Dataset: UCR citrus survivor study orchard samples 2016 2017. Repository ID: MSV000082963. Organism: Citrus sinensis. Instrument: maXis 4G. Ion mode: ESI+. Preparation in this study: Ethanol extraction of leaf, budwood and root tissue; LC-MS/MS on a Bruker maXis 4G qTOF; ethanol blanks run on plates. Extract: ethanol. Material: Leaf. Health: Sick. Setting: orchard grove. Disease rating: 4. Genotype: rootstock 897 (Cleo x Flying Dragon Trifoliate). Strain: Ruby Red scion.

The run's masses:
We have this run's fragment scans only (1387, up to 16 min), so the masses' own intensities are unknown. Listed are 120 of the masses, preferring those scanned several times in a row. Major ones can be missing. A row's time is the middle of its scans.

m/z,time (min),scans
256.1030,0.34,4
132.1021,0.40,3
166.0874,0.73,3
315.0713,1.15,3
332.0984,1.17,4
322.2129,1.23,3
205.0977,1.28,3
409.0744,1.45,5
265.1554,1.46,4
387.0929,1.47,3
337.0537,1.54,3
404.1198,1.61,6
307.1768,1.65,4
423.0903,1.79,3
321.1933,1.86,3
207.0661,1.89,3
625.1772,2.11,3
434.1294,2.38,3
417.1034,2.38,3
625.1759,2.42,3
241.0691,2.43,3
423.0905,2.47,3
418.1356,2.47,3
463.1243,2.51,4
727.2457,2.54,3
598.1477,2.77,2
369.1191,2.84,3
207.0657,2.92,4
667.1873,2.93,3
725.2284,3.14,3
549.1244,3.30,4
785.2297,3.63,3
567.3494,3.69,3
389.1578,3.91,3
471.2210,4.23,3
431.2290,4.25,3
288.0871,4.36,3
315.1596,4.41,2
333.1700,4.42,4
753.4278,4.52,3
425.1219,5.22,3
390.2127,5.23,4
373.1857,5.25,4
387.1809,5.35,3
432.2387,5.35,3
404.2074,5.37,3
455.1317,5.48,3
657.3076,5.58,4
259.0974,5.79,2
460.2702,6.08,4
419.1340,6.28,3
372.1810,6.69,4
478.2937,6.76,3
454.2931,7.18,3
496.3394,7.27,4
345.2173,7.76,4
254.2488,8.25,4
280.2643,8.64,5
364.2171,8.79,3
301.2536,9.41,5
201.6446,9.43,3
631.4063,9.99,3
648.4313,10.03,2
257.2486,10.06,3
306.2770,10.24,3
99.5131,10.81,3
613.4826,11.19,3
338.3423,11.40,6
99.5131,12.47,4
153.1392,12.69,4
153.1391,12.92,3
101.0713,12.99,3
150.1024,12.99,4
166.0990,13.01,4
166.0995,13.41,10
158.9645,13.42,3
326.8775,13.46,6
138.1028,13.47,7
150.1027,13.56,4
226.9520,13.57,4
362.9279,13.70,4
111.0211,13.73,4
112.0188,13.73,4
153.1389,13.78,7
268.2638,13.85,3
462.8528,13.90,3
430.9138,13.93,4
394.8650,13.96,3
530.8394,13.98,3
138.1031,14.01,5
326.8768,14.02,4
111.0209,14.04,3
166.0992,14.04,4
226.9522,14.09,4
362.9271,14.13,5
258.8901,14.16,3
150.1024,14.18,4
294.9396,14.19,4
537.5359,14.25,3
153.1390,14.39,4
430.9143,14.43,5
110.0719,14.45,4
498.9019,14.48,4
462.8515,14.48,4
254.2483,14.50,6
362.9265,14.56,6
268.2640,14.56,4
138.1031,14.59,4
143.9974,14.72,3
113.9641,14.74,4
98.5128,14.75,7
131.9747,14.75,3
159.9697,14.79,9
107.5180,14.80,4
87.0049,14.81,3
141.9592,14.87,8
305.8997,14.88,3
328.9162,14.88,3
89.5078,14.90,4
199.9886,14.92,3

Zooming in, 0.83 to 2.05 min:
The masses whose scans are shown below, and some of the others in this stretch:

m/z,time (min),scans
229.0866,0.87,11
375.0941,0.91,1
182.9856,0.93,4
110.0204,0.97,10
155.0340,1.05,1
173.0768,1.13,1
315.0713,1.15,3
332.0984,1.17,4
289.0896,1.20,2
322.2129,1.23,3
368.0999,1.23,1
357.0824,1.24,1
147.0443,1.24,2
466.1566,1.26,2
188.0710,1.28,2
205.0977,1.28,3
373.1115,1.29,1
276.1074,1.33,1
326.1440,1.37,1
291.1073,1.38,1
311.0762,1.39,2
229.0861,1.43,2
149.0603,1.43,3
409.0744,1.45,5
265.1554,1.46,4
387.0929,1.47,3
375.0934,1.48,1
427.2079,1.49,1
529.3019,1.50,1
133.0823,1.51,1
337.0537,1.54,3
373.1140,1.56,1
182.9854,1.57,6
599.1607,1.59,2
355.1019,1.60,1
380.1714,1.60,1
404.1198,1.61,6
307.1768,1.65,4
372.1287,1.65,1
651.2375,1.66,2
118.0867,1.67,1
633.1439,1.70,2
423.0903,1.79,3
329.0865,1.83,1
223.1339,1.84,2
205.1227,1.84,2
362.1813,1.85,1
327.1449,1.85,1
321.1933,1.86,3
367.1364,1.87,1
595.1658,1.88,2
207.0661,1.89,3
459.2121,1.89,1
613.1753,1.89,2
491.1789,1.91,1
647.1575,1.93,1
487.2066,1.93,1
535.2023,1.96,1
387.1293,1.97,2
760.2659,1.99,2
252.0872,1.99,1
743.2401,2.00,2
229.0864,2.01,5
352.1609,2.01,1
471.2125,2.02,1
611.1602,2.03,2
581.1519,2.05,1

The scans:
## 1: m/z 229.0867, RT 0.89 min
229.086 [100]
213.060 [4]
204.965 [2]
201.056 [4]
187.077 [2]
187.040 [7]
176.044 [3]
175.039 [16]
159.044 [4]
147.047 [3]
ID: The ion is C14H13O3+.

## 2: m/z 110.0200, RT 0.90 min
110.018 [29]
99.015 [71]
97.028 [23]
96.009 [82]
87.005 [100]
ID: Reads as inorganic or metal-containing ion. A better scan would help confirm this.

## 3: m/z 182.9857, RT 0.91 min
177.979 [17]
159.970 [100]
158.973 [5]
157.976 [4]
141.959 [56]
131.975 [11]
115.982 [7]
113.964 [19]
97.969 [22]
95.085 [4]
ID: Reads as inorganic or metal-containing ion.

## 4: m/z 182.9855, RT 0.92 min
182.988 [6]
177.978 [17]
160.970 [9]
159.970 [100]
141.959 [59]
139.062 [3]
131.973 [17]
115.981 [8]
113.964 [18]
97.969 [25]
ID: Reads as inorganic or metal-containing ion.

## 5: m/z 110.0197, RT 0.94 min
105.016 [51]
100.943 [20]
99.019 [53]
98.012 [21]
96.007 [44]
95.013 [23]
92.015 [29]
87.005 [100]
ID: Reads as inorganic or metal-containing ion. A better scan would help confirm this.

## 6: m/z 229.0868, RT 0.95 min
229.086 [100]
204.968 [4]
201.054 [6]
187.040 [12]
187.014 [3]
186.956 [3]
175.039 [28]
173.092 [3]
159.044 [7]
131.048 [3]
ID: Ion C14H13O3+, likely [M+H]+ of C14H12O3; structure open. A better scan would help confirm this.
Peak formulas, by exact mass:
m/z 131.048 C9H7O+
m/z 159.044 C10H7O2+
m/z 175.039 C10H7O3+
m/z 201.054 C12H9O3+
m/z 229.086 C14H13O3+ (precursor)
Structure candidates for C14H12O3 [M+H]+, most likely first:
Seselin, CC1(C)C=Cc2c(ccc3ccc(=O)oc23)O1: 0.17
Xanthyletin, CC1(C)C=Cc2cc3ccc(=O)oc3cc2O1: 0.10
not listed: 0.73

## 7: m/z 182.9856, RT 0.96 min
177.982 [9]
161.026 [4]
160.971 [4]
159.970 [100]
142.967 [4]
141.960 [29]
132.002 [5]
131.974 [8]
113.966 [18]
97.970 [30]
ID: Reads as inorganic or metal-containing ion.

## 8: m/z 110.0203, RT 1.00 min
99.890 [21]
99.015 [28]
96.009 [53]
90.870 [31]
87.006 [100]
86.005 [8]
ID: Reads as inorganic or metal-containing ion. A better scan would help confirm this.

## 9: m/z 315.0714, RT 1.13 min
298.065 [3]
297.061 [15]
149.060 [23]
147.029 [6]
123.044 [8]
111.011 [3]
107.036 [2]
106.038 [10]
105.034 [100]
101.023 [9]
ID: [M+H]+ of C13H14O9; best candidate, uncertain: 2-benzoyloxy-3,4,5-trihydroxyhexanedioic acid, O=C(OC(C(=O)O)C(O)C(O)C(O)C(=O)O)c1ccccc1.
Peak formulas, by exact mass:
m/z 101.023 C4H5O3+
m/z 105.034 C7H5O+
m/z 123.044 C7H7O2+
m/z 147.029 C5H7O5+
m/z 149.060 C9H9O2+
m/z 297.061 C13H13O8+
Structure candidates for C13H14O9 [M+H]+, most likely first:
2-benzoyloxy-3,4,5-trihydroxyhexanedioic acid, O=C(OC(C(=O)O)C(O)C(O)C(O)C(=O)O)c1ccccc1: 0.64
not listed: 0.36

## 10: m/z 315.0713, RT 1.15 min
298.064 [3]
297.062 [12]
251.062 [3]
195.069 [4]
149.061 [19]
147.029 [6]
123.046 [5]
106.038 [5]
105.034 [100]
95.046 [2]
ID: [M+H]+ of C13H14O9; best candidate, uncertain: 2-benzoyloxy-3,4,5-trihydroxyhexanedioic acid, O=C(OC(C(=O)O)C(O)C(O)C(O)C(=O)O)c1ccccc1.
Peak formulas, by exact mass:
m/z 105.034 C7H5O+
m/z 147.029 C5H7O5+
m/z 149.061 C9H9O2+
m/z 297.062 C13H13O8+
Structure candidates for C13H14O9 [M+H]+, most likely first:
2-benzoyloxy-3,4,5-trihydroxyhexanedioic acid, O=C(OC(C(=O)O)C(O)C(O)C(O)C(=O)O)c1ccccc1: 0.63
not listed: 0.37

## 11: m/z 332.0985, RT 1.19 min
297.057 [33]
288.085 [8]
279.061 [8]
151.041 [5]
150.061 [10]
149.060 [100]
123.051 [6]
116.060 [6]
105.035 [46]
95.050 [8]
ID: Appears at about the same time as scan 9, and the two masses fit one molecule, C13H14O9, as [M+H]+ there and [M+NH4]+ here. So this ion is probably C13H18NO9+.
Peak formulas, by exact mass:
m/z 95.050 C6H7O+
m/z 105.035 C7H5O+
m/z 149.060 C9H9O2+
Structure candidates for C13H14O9 [M+NH4]+, most likely first:
2-benzoyloxy-3,4,5-trihydroxyhexanedioic acid, O=C(OC(C(=O)O)C(O)C(O)C(O)C(=O)O)c1ccccc1: 0.45
O=C(OC(C(O)C(=O)O)C(O)C(O)C(=O)O)c1ccccc1 (in silico): 0.04
not listed: 0.51

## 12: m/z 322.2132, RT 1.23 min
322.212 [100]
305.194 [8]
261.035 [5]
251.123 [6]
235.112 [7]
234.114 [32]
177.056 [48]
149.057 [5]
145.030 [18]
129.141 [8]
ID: Ion C17H28N3O3+, likely [M+H]+ of C17H27N3O3; structure open. A better scan would help confirm this.
Peak formulas, by exact mass:
m/z 234.114 C13H16NO3+
m/z 322.212 C17H28N3O3+ (precursor)
Structure candidates for C17H27N3O3 [M+H]+, most likely first:
COc1cc(C=CC(=O)NCCCCNCCCN)ccc1O: 0.14
COc1cc(C=CC(=O)NCCCNCCCCN)ccc1O (in silico): 0.10
not listed: 0.76

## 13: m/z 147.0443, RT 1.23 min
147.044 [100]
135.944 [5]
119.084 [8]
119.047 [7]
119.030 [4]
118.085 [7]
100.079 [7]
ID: Ion formula probably C9H7O2+.

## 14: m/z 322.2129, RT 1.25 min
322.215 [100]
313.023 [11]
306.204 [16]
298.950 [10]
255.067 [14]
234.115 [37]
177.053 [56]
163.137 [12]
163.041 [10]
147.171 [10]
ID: Ion formula probably C17H28N3O3+.

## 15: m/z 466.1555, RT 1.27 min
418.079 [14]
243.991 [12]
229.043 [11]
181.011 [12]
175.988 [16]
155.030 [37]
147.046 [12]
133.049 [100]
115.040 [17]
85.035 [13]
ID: Ion formula probably C18H28NO13+.
Peak formulas, by exact mass:
m/z 133.049 C5H9O4+
m/z 243.991 C4H6NO11+
Structure candidates for C18H24O13 [M+NH4]+, most likely first:
O=C(OC1OC(COC2OCC(O)(CO)C2O)C(O)C(O)C1O)c1ccc(O)c(O)c1: 0.07
O=C(O)c1cc(OC2OC(CO)C(O)C(O)C2OC2OCC(O)(CO)C2O)ccc1O: 0.04
not listed: 0.89

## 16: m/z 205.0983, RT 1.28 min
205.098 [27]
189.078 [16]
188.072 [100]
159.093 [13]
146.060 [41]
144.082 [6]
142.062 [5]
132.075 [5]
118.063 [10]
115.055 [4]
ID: [M+H]+ of C11H12N2O2, probably Tryptophan, NC(Cc1c[nH]c2ccccc12)C(=O)O. Likely class: Indoles and derivatives.
Peak formulas, by exact mass:
m/z 115.055 C9H7+
m/z 144.082 C10H10N+
m/z 146.060 C9H8NO+
m/z 188.072 C11H10NO2+
m/z 205.098 C11H13N2O2+ (precursor)
Structure candidates for C11H12N2O2 [M+H]+, most likely first:
Tryptophan, NC(Cc1c[nH]c2ccccc12)C(=O)O: 0.82
not listed: 0.18

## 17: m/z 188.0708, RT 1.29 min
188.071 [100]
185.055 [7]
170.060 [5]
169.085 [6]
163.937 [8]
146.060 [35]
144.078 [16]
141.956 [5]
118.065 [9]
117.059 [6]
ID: Elutes with scan 16, and together they fit one molecule, C11H12N2O2, as [M+H]+ there and [M+H-NH3]+ here. That would make the ion C11H10NO2+.

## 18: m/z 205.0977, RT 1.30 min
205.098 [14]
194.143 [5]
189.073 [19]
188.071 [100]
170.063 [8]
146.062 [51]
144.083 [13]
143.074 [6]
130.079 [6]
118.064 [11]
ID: [M+H]+ of C11H12N2O2, probably Tryptophan, NC(Cc1c[nH]c2ccccc12)C(=O)O. Likely class: Indoles and derivatives. A better scan would help confirm this.
Peak formulas, by exact mass:
m/z 118.064 C8H8N+
m/z 188.071 C11H10NO2+
m/z 205.098 C11H13N2O2+ (precursor)
Structure candidates for C11H12N2O2 [M+H]+, most likely first:
Tryptophan, NC(Cc1c[nH]c2ccccc12)C(=O)O: 0.87
not listed: 0.13

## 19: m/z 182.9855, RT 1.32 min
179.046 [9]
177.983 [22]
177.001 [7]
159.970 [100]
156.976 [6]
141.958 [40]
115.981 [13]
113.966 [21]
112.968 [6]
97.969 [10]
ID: Reads as inorganic or metal-containing ion.

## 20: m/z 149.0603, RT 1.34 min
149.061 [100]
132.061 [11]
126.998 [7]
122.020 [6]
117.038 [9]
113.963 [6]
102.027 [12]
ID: Ion formula probably C9H9O2+. A better scan would help confirm this.

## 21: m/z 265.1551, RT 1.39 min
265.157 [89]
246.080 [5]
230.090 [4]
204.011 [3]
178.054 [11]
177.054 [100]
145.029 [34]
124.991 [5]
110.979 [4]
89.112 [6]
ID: Ranked ion formulas (unconfirmed): C14H21N2O3+ 0.34. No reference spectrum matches.

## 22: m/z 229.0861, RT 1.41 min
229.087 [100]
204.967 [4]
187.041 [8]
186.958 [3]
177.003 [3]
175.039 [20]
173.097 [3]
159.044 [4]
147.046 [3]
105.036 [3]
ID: Ion C14H13O3+, likely [M+H]+ of C14H12O3; structure open.

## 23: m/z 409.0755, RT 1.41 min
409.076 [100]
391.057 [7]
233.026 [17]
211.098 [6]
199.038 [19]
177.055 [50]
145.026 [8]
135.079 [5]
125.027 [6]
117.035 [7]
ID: [M+Na]+ of C16H18O11, probably O-Feruloylgalactaric acid, COc1cc(C=CC(=O)OC(C(=O)O)C(O)C(O)C(O)C(=O)O)ccc1O. Likely class: Organooxygen compounds. A better scan would help confirm this.
Peak formulas, by exact mass:
m/z 117.035 C8H5O+
m/z 135.079 C9H11O+
m/z 145.026 C7H6NaO2+
m/z 177.055 C10H9O3+ feruloyl acylium
m/z 211.098 C11H15O4+
m/z 233.026 C6H10NaO8+
m/z 409.076 C16H18NaO11+ (precursor)
Structure candidates for C16H18O11 [M+Na]+, most likely first:
O-Feruloylgalactaric acid, COc1cc(C=CC(=O)OC(C(=O)O)C(O)C(O)C(O)C(=O)O)ccc1O: 0.80
not listed: 0.20

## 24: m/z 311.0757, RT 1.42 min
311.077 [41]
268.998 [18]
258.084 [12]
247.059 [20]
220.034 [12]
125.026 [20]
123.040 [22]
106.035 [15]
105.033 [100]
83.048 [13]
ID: Ion formula probably C14H15O8+.

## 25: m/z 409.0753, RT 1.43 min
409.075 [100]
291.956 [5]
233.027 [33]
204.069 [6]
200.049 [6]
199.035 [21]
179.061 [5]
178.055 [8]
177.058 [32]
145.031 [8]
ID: The ion is C16H18NaO11+. A better scan would help confirm this.

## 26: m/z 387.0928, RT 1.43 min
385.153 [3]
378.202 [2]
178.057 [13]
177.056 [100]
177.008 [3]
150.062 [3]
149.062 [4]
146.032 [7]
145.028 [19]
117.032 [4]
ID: Comes out with scan 23, and together they fit one molecule, C16H18O11, as [M+Na]+ there and [M+H]+ here. That would make the ion C16H19O11+.
Peak formulas, by exact mass:
m/z 145.028 C9H5O2+
m/z 177.056 C10H9O3+
Structure candidates for C16H18O11 [M+H]+, most likely first:
O-Feruloylgalactaric acid, COc1cc(C=CC(=O)OC(C(=O)O)C(O)C(O)C(O)C(=O)O)ccc1O: 0.26
not listed: 0.74

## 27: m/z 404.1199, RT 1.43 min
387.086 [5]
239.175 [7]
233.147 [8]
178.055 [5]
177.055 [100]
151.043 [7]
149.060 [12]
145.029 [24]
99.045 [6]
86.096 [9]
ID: Ion formula probably C16H22NO11+. This ion alone may not settle the call.
Peak formulas, by exact mass:
m/z 99.045 C5H7O2+
m/z 145.029 C9H5O2+
m/z 149.060 C9H9O2+
m/z 177.055 C10H9O3+

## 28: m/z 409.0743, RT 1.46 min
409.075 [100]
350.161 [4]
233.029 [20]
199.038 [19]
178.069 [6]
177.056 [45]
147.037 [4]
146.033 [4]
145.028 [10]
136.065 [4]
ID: Ion formula probably C16H18NaO11+.
Peak formulas, by exact mass:
m/z 145.028 C9H5O2+
m/z 177.056 C10H9O3+
m/z 199.038 C12H7O3+
m/z 233.029 C8H9O8+
m/z 409.075 C16H18NaO11+ (precursor)
Structure candidates for C16H18O11 [M+Na]+, most likely first:
O-Feruloylgalactaric acid, COc1cc(C=CC(=O)OC(C(=O)O)C(O)C(O)C(O)C(=O)O)ccc1O: 0.14
not listed: 0.86

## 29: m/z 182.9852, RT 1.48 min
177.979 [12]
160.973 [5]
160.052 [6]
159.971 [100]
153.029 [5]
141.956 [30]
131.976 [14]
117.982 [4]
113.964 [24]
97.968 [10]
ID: Reads as inorganic or metal-containing ion.

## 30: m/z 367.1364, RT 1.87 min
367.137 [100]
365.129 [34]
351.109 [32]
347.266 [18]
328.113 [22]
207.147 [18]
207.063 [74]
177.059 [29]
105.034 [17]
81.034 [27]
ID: Ion formula probably C16H24NaO8+. A better scan would help confirm this.

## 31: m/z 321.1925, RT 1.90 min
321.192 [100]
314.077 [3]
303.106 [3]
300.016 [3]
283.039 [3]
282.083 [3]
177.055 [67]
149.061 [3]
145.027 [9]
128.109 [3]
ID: Ion formula probably C16H25N4O3+. Likely class: Cinnamic acids and derivatives.
Peak formulas, by exact mass:
m/z 145.027 C9H5O2+
m/z 149.061 C9H9O2+
m/z 177.055 C10H9O3+
m/z 321.192 C16H25N4O3+ (precursor)
Structure candidates for C16H24N4O3 [M+H]+, most likely first:
COc1cc(C=CC(=O)NCCCCCNC(=N)N)ccc1O (in silico): 0.11
CNCCCCN=C(N)NC(=O)C=Cc1ccc(O)c(OC)c1: 0.04
not listed: 0.85

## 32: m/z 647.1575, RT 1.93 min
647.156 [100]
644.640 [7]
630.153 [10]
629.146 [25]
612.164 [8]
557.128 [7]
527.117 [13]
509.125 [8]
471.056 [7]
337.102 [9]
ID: Ion C28H32NaO16+, likely [M+Na]+ of C28H32O16; structure open.
Peak formulas, by exact mass:
m/z 471.056 C20H16NaO12+
m/z 629.146 C28H30NaO15+
m/z 647.156 C28H32NaO16+ (precursor)
Structure candidates for C28H32O16 [M+Na]+, most likely first:
3,8-Di-C-glucopyranosyldiosmetin, COc1ccc(-c2oc3c(C4OC(CO)C(O)C(O)C4O)c(O)cc(O)c3c(=O)c2C2OC(CO)C(O)C(O)C2O)cc1O: 0.16
COc1ccc(-c2cc(=O)c3c(O)c(C4OC(CO)C(O)C(O)C4O)c(O)c(C4OC(CO)C(O)C(O)C4O)c3o2)cc1O: 0.12
COc1cc(-c2cc(=O)c3c(O)c(C4OC(CO)C(O)C(O)C4O)c(O)c(C4OC(CO)C(O)C(O)C4O)c3o2)ccc1O: 0.06
COc1cc(-c2cc(=O)c3c(O)c(C4OC(CO)C(O)C(O)C4O)c(O)c(C4OCC(O)C(O)C4O)c3o2)cc(OC)c1O: 0.04
not listed: 0.62

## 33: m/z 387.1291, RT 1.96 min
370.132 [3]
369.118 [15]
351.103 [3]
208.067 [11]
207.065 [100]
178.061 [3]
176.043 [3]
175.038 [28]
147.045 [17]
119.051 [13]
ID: Ion C17H23O10+, likely [M+H]+ of C17H22O10; structure open. Likely class: Cinnamic acids and derivatives.
Peak formulas, by exact mass:
m/z 147.045 C9H7O2+
m/z 175.038 C10H7O3+
m/z 207.065 C11H11O4+
m/z 369.118 C17H21O9+
Structure candidates for C17H22O10 [M+H]+, most likely first:
COc1cc(C=CC(=O)OCC2OC(O)C(O)C(O)C2O)cc(OC)c1O: 0.11
Sinapoylhexoside, COc1cc(C=CC(=O)OC2OC(CO)C(O)C(O)C2O)cc(OC)c1O: 0.10
not listed: 0.79

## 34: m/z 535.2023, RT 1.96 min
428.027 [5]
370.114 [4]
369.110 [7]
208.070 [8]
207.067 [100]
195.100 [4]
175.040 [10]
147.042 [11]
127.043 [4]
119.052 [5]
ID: The ion is C23H35O14+. A better scan would help confirm this.

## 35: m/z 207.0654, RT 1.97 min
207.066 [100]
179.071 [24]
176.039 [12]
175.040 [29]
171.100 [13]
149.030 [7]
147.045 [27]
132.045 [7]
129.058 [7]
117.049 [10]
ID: Ion C11H11O4+, likely [M+H]+ of C11H10O4; structure open.
Peak formulas, by exact mass:
m/z 147.045 C9H7O2+
m/z 175.040 C10H7O3+
m/z 179.071 C10H11O3+
m/z 207.066 C11H11O4+ (precursor)

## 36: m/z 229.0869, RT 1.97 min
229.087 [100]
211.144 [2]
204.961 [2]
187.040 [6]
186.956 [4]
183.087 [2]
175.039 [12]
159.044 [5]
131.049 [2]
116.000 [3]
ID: Ion formula probably C14H13O3+. Likely class: Coumarins and derivatives.
Peak formulas, by exact mass:
m/z 131.049 C9H7O+
m/z 159.044 C10H7O2+
m/z 175.039 C10H7O3+
m/z 187.040 C11H7O3+
m/z 229.087 C14H13O3+ (precursor)
Structure candidates, most likely first:
Marmesin, CC(C)(O)C1Cc2cc3ccc(=O)oc3cc2O1 as [M+H-H2O]+: 0.10
columbianetin, CC(C)(O)C1Cc2c(ccc3ccc(=O)oc23)O1 as [M+H-H2O]+: 0.06
angenomalin, C=C(C)C1Cc2c(ccc3ccc(=O)oc23)O1 as [M+H]+: 0.05
2-prop-1-en-2-yl-2,3-dihydrofuro[2,3-g]chromen-6-one, C=C(C)C1Cc2cc3oc(=O)ccc3cc2O1 as [M+H]+: 0.04
not listed: 0.75

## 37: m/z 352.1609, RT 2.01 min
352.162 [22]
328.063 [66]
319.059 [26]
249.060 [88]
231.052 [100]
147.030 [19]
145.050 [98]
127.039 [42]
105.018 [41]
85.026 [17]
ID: Ion formula probably C14H26NO9+.
Peak formulas, by exact mass:
m/z 105.018 C3H5O4+
m/z 127.039 C6H7O3+
m/z 145.050 C6H9O4+
m/z 249.060 C9H13O8+
m/z 352.162 C14H26NO9+ (precursor)

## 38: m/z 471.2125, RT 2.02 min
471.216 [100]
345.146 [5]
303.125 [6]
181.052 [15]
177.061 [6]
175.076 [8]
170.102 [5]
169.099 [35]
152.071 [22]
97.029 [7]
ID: Low-mass fragments fit 152.071 C8H10NO2+. Formula: undetermined. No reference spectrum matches.

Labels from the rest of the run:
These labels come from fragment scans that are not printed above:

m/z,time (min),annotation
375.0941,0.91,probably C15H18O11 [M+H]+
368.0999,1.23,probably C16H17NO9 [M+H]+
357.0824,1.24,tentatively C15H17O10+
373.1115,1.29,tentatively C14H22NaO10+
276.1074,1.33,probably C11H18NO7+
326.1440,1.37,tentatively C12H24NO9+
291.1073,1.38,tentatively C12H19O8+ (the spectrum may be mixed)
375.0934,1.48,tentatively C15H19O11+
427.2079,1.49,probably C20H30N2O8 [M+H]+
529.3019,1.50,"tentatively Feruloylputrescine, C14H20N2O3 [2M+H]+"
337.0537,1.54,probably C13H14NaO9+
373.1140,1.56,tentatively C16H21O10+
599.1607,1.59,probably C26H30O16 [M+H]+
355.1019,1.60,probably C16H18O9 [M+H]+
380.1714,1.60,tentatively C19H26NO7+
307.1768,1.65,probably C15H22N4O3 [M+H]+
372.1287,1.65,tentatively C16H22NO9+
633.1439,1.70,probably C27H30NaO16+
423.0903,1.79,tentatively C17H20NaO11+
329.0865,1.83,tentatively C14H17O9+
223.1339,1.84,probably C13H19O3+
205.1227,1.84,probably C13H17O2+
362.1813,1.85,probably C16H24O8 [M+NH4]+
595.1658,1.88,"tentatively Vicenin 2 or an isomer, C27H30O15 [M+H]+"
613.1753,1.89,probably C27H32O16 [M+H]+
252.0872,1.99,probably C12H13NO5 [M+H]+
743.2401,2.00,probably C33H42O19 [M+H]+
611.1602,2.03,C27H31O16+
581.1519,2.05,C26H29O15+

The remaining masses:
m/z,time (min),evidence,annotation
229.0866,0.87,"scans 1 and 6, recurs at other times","probably C14H12O3 [M+H]+ (perhaps background, or a peak's tail)"
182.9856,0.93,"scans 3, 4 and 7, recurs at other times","probably an inorganic or metal-containing ion (perhaps background, or a peak's tail)"
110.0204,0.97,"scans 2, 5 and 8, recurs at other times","probably an inorganic or metal-containing ion (perhaps background, or a peak's tail)"
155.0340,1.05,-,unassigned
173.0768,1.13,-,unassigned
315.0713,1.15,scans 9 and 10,"tentatively 2-benzoyloxy-3,4,5-trihydroxyhexanedioic acid, C13H14O9 [M+H]+"
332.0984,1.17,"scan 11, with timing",probably [M+NH4]+ of the molecule that gives 315.0713 (C13H14O9)
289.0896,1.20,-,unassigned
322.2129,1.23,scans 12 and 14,probably C17H27N3O3 [M+H]+
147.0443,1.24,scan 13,tentatively C9H7O2+
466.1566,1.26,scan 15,tentatively C18H28NO13+
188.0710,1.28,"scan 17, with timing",probably [M+H-NH3]+ of the molecule that gives 205.0977 (likely Tryptophan)
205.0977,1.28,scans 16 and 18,"likely Tryptophan, C11H12N2O2 [M+H]+"
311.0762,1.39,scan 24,tentatively C14H15O8+
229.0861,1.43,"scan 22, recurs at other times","probably C14H12O3 [M+H]+ (perhaps background, or a peak's tail)"
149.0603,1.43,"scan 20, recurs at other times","tentatively C9H9O2+ (perhaps background, or a peak's tail)"
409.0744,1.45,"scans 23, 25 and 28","likely O-Feruloylgalactaric acid, C16H18O11 [M+Na]+"
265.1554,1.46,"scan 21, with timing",probably [M+H]+ of the molecule that gives 529.3019 (tentatively Feruloylputrescine)
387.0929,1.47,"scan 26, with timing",probably [M+H]+ of the molecule that gives 409.0744 (likely O-Feruloylgalactaric acid)
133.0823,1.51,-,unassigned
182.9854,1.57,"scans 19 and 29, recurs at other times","probably an inorganic or metal-containing ion (perhaps background, or a peak's tail)"
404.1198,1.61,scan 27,tentatively C16H22NO11+
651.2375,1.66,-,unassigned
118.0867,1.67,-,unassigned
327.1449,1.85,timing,probably [M+H-H2O]+ of the molecule that gives 362.1813 (C16H24O8)
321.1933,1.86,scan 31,tentatively C16H25N4O3+
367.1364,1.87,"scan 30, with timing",probably [M+Na]+ of the molecule that gives 362.1813 (C16H24O8)
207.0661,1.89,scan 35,probably C11H10O4 [M+H]+
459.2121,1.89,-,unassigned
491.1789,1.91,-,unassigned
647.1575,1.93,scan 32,probably C28H32O16 [M+Na]+
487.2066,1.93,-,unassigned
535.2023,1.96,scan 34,probably C23H35O14+
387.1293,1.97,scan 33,probably C17H22O10 [M+H]+
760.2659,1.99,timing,probably [M+NH4]+ of the molecule that gives 743.2401 (C33H42O19)
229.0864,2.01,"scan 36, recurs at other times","tentatively C14H13O3+ (perhaps background, or a peak's tail)"
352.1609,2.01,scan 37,tentatively C14H26NO9+
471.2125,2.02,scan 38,unassigned

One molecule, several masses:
- At 1.15 min, 2 masses probably come from one molecule, tentatively 2-benzoyloxy-3,4,5-trihydroxyhexanedioic acid (C13H14O9): 315.0713 [M+H]+ and 332.0984 [M+NH4]+.
- At 1.28 min, 2 masses probably come from one molecule, likely Tryptophan (C11H12N2O2): 205.0977 [M+H]+ and 188.0710 [M+H-NH3]+.
- At 1.45 min, 2 masses probably come from one molecule, likely O-Feruloylgalactaric acid (C16H18O11): 409.0744 [M+Na]+ and 387.0929 [M+H]+.
- At 1.50 min, 2 masses probably come from one molecule, tentatively Feruloylputrescine (C14H20N2O3): 529.3019 [2M+H]+ and 265.1554 [M+H]+.
- At 1.85 min, 3 masses probably come from one molecule, C16H24O8: 362.1813 [M+NH4]+, 367.1364 [M+Na]+ and 327.1449 [M+H-H2O]+.
- At 2.00 min, 2 masses probably come from one molecule, C33H42O19: 743.2401 [M+H]+ and 760.2659 [M+NH4]+.